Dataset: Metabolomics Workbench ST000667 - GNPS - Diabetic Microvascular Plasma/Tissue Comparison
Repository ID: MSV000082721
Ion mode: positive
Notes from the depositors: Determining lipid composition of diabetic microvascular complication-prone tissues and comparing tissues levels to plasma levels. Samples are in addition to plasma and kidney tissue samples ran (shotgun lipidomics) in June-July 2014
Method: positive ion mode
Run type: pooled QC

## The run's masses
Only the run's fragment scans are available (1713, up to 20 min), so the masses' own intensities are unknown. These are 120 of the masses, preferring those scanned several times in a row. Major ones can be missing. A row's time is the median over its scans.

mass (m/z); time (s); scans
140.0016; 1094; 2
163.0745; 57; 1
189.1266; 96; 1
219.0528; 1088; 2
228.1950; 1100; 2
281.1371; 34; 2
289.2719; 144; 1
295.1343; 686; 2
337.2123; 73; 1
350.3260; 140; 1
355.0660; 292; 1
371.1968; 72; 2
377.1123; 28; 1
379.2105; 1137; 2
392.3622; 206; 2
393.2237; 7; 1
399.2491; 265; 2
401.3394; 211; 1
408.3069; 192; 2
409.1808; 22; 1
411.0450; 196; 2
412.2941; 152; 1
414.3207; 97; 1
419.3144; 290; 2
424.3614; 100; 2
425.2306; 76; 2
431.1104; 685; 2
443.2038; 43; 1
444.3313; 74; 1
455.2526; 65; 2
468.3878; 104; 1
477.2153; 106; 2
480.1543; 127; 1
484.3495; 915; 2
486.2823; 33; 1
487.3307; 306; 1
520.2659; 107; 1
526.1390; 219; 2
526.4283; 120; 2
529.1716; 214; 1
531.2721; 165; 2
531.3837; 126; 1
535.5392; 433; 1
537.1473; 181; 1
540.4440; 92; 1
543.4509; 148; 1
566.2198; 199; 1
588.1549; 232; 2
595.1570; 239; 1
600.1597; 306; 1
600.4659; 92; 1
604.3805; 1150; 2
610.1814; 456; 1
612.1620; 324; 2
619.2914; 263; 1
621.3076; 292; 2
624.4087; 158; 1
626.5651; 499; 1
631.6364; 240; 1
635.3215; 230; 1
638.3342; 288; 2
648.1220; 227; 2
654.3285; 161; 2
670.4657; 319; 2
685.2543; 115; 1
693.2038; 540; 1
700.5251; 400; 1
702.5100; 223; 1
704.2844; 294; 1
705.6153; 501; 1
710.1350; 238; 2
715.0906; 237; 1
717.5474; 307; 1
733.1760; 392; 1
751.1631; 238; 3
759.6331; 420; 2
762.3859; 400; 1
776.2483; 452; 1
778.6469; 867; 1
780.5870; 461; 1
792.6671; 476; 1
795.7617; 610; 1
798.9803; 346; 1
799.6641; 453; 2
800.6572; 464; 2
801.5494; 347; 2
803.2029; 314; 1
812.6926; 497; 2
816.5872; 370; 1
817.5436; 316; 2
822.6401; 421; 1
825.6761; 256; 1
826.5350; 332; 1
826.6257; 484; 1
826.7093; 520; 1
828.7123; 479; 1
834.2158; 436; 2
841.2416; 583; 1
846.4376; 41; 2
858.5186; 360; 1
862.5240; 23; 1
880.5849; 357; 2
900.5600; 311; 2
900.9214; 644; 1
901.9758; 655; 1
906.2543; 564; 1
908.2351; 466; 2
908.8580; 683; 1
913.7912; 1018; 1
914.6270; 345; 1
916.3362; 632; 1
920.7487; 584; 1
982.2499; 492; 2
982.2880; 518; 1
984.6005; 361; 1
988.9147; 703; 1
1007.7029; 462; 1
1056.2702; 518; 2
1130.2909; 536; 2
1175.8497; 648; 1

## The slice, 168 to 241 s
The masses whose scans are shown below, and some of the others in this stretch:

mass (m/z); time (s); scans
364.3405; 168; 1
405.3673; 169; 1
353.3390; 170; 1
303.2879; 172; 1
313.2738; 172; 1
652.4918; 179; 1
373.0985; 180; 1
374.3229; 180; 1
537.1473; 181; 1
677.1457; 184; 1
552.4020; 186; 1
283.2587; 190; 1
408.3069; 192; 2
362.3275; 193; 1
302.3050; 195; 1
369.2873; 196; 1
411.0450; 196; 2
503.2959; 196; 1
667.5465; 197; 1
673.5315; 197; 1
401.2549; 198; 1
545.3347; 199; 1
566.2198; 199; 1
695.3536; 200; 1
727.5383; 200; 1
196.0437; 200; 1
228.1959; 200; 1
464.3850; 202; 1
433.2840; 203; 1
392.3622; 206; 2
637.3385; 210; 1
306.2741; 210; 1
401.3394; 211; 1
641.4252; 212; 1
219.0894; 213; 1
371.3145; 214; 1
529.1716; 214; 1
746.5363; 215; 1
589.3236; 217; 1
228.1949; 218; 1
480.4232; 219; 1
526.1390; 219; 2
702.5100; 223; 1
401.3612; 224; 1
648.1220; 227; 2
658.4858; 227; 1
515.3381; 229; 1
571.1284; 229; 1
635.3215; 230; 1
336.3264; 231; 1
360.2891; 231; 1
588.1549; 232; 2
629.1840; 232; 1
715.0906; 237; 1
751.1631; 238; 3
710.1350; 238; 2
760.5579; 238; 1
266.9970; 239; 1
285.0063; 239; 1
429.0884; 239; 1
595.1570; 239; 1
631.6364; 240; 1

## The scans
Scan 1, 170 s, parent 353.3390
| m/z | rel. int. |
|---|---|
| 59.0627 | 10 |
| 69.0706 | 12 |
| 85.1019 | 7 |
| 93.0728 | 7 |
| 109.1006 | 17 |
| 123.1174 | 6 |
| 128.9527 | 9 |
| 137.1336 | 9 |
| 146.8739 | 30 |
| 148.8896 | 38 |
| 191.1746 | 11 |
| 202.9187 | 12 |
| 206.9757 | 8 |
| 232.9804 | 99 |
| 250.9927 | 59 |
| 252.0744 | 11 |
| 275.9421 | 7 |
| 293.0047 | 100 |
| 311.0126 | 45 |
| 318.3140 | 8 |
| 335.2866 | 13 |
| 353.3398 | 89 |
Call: Tentative composition C23H45O2+. This scan alone may not settle the call.

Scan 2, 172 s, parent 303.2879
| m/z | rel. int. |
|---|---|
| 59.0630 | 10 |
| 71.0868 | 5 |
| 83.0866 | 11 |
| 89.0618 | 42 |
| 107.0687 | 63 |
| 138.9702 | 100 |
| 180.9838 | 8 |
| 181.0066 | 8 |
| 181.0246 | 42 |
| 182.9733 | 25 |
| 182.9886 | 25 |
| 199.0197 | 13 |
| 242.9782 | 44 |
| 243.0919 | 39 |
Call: Tentative composition C18H39O3+. The call may need more than this one scan. Some main peaks are unassigned, so the spectrum may be mixed.

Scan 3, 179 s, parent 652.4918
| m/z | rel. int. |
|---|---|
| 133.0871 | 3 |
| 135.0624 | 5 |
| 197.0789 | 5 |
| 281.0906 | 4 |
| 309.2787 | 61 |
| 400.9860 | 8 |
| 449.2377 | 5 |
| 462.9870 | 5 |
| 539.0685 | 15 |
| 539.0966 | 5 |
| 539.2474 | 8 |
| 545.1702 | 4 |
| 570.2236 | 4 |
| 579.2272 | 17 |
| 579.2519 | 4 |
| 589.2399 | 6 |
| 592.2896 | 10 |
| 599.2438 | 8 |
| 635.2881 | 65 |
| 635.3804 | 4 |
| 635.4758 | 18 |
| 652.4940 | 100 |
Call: Tentative composition C34H70NO10+. This scan alone may not settle the call.

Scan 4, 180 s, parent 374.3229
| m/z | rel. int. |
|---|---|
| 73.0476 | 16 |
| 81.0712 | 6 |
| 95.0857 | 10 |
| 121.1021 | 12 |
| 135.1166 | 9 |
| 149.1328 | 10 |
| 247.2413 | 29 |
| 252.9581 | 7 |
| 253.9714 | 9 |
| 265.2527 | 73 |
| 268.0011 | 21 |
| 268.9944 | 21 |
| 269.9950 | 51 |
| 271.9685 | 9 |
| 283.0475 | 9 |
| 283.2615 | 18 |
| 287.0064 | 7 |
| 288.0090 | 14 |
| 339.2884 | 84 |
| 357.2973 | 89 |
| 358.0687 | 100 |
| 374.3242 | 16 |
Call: Ion formula C21H44NO4+; adduct and structure open.
Assigned peaks: 95.0857 C7H11+; 121.1021 C9H13+; 135.1166 C10H15+; 149.1328 C11H17+; 247.2413 C18H31+; 265.2527 C18H33O+; 283.2615 C18H35O2+ (C3H9NO2 lost); 339.2884 C21H39O3+ (H2O + NH3 lost); 357.2973 C21H41O4+ (NH3 lost); 374.3242 C21H44NO4+ (precursor)

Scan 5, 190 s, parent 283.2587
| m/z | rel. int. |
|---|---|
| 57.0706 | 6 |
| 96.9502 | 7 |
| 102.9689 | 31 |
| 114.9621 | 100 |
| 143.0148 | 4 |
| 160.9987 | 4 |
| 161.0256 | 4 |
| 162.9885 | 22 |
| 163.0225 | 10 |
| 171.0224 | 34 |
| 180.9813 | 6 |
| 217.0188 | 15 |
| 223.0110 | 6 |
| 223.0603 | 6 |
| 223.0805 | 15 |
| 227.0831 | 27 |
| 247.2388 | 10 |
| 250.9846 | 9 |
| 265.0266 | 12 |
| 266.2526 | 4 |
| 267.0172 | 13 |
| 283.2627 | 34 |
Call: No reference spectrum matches. No confident formula. Neutral losses: 2 H2O to 247.2388. By mass alone: 57.0706 C4H9+.

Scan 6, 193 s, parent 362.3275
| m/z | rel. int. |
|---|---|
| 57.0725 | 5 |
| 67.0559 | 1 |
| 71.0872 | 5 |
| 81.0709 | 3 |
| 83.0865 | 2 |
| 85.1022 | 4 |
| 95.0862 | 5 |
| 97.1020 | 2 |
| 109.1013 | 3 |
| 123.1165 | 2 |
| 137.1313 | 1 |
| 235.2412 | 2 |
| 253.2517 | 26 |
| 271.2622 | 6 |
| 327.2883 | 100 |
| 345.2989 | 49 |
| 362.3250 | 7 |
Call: Probably MG 17:0, C20H40O4, as [M+NH4]+.
Assigned peaks: 95.0862 C7H11+; 253.2517 C17H33O+; 271.2622 C17H35O2+ (C3H9NO2 lost); 327.2883 C20H39O3+ (H2O + NH3 lost); 345.2989 C20H41O4+ (NH3 lost); 362.3250 C20H44NO4+ (precursor)

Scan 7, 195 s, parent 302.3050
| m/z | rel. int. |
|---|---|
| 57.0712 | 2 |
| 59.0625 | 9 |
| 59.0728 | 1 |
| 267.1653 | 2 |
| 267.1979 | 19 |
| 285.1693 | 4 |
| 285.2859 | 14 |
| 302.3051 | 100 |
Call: Tentative composition C18H40NO2+. This scan alone may not settle the call.

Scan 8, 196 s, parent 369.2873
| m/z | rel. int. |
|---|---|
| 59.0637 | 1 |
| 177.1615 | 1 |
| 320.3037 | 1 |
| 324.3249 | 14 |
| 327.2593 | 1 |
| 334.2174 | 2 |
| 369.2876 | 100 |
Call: Tentative composition C20H43NaO2P+. This ion alone may not settle the call.

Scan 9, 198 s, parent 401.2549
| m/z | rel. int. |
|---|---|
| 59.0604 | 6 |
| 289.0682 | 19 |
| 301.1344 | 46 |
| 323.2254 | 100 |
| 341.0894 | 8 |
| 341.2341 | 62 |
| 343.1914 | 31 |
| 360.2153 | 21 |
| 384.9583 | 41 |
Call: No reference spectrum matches. No confident formula. Neutral losses: C2H4O2 to 341.2341. By mass alone: 59.0604 C2H7N2+.

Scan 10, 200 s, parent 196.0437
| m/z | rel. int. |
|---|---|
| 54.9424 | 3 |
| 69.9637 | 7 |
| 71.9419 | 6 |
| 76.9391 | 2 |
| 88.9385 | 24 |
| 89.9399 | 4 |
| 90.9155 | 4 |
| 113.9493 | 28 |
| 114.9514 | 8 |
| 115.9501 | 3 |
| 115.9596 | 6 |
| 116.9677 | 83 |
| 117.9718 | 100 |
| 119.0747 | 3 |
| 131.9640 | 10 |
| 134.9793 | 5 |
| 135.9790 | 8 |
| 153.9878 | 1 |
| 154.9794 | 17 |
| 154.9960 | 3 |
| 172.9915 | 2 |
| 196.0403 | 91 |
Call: Likely inorganic or metal-containing ion.

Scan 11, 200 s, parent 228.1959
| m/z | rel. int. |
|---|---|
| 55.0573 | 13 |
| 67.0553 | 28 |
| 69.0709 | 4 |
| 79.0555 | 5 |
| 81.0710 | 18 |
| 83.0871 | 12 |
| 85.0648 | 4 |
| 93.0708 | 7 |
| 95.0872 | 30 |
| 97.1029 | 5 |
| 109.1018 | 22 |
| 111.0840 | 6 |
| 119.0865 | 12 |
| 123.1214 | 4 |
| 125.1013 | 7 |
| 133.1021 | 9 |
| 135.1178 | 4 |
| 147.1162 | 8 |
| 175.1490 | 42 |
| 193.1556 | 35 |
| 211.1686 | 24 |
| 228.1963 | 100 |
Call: Ion formula C13H26NO2+; adduct and structure open.

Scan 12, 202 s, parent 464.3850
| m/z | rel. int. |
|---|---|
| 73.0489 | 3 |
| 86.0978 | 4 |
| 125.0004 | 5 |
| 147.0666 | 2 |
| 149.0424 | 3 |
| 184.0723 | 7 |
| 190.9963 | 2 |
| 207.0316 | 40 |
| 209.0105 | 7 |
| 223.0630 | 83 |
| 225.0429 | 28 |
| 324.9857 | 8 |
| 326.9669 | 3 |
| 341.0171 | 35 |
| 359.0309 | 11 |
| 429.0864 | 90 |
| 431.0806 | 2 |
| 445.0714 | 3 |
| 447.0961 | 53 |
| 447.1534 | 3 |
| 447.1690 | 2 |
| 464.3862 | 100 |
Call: Likely siloxane background ion.

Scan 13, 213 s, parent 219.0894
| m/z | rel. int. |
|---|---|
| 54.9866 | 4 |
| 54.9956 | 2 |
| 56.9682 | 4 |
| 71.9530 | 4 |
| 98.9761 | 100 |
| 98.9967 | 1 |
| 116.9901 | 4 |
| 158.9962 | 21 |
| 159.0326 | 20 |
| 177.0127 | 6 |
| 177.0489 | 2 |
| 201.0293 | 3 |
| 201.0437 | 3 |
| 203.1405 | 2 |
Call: Likely metal adduct ion.

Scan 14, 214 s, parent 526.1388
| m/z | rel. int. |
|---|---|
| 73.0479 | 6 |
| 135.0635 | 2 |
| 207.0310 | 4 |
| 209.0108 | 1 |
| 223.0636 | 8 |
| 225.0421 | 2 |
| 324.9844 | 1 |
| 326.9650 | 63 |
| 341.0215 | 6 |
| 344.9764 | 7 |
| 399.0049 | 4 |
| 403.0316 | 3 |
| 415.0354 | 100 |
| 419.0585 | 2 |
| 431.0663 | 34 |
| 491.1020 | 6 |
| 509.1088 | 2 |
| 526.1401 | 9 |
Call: Likely siloxane background ion.

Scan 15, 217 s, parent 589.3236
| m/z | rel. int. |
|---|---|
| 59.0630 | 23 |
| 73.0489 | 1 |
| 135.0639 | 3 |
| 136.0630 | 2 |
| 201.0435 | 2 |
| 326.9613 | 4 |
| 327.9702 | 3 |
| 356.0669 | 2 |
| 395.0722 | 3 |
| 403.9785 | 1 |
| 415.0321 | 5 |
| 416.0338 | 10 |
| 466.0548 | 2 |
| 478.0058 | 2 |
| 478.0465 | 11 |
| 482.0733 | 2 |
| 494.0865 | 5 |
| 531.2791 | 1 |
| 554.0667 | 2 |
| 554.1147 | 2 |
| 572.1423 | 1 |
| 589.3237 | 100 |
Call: Tentative composition C35H45N2O6+. This ion alone may not settle the call.

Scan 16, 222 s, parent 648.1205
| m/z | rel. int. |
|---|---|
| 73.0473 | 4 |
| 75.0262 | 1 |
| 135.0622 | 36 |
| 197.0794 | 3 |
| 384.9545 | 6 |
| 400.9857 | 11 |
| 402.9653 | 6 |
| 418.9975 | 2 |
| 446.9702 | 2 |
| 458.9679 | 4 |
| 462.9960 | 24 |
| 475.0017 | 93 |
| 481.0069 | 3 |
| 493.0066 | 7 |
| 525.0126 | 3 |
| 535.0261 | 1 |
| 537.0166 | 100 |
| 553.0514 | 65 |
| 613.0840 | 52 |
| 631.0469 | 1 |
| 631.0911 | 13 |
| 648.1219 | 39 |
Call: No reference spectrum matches. No confident formula. Neutral losses: H2O + NH3 to 613.0840.

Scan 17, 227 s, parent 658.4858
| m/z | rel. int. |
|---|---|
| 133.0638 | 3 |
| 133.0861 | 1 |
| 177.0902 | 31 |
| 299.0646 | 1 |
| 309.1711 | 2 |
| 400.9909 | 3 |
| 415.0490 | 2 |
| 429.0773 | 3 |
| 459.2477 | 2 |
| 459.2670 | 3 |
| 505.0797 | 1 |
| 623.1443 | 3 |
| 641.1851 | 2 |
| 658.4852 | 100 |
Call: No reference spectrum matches. Tentative formulas, best first: C36H68NO9+, score 0.17.

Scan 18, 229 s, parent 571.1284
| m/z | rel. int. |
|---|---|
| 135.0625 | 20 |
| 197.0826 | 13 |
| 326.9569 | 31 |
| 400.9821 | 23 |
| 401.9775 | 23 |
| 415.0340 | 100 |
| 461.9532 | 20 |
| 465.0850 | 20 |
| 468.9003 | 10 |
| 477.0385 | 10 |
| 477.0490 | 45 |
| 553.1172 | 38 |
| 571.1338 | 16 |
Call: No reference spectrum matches. Tentative formulas, best first: C23H22F3N4O10+, score 0.16.

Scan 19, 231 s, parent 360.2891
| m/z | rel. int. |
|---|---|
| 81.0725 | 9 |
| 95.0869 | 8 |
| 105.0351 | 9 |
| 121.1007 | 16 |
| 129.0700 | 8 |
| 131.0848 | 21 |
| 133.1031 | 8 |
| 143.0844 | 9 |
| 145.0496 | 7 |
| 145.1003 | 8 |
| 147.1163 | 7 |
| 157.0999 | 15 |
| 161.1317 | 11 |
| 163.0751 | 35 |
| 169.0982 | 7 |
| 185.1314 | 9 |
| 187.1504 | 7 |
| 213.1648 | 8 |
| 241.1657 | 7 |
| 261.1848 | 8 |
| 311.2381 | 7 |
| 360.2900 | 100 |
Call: Tentative composition C23H38NO2+.

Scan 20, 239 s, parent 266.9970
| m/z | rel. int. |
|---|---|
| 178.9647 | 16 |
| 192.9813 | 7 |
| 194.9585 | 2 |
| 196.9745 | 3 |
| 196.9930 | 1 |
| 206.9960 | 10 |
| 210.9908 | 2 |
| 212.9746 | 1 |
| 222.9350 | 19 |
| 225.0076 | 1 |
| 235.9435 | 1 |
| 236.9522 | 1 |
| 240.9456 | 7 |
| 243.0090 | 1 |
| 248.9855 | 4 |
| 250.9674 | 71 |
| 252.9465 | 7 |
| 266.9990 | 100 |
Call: Likely inorganic or metal-containing ion.

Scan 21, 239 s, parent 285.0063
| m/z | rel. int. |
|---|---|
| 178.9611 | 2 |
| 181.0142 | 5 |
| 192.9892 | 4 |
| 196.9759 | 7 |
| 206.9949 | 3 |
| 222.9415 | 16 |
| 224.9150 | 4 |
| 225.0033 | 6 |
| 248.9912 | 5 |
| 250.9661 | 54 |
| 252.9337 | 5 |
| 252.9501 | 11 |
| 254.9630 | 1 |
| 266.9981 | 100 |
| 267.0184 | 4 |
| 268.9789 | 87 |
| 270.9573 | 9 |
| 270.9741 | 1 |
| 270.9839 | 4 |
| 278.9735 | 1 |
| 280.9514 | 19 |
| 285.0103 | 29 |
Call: Likely inorganic or metal-containing ion.

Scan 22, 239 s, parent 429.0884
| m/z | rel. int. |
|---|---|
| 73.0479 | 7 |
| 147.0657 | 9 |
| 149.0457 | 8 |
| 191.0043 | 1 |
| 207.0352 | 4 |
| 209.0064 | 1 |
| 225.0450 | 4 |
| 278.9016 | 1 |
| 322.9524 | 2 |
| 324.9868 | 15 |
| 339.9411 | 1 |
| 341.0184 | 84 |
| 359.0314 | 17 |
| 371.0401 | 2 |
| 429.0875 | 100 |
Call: Likely siloxane background ion.

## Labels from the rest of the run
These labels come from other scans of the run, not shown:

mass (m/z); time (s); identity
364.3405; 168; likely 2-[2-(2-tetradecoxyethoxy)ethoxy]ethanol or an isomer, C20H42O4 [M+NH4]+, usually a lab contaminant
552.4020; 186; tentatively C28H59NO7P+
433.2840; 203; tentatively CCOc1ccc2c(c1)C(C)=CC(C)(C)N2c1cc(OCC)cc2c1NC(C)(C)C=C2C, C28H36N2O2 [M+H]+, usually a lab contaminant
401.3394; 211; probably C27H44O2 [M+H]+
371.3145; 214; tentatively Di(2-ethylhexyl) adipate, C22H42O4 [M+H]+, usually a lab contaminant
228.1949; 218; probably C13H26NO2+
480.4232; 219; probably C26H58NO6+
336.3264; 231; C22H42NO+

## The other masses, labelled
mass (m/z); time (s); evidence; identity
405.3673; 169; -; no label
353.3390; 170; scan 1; tentatively C23H45O2+
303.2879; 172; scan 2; tentatively C18H39O3+ (the spectrum may be mixed), in a PEG-type series, so probably a contaminant
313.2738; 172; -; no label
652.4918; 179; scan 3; tentatively C34H70NO10+
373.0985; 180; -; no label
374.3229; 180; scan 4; C21H44NO4+
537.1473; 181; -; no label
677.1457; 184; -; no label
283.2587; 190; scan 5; no label
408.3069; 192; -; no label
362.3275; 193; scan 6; likely MG 17:0, C20H40O4 [M+NH4]+
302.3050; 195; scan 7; tentatively C18H40NO2+
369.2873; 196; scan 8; tentatively C20H43NaO2P+
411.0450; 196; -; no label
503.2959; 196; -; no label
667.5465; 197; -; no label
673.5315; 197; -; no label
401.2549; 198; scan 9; no label
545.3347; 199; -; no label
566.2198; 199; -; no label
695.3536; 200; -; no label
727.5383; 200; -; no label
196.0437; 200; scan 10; probably an inorganic or metal-containing ion
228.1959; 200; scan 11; probably C13H26NO2+
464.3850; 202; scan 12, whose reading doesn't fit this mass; no label
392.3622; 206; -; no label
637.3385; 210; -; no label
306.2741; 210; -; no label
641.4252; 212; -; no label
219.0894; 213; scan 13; probably a metal adduct ion
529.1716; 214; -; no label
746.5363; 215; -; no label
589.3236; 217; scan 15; tentatively C35H45N2O6+
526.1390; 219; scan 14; probably a siloxane background ion
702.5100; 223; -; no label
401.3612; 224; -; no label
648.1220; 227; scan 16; no label
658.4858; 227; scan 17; no label
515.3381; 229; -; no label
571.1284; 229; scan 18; no label
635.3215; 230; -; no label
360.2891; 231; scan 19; tentatively C23H38NO2+
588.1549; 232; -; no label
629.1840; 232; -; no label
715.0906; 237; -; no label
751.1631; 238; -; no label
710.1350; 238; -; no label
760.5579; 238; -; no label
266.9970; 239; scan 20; probably an inorganic or metal-containing ion
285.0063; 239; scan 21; probably an inorganic or metal-containing ion
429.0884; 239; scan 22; probably a siloxane background ion
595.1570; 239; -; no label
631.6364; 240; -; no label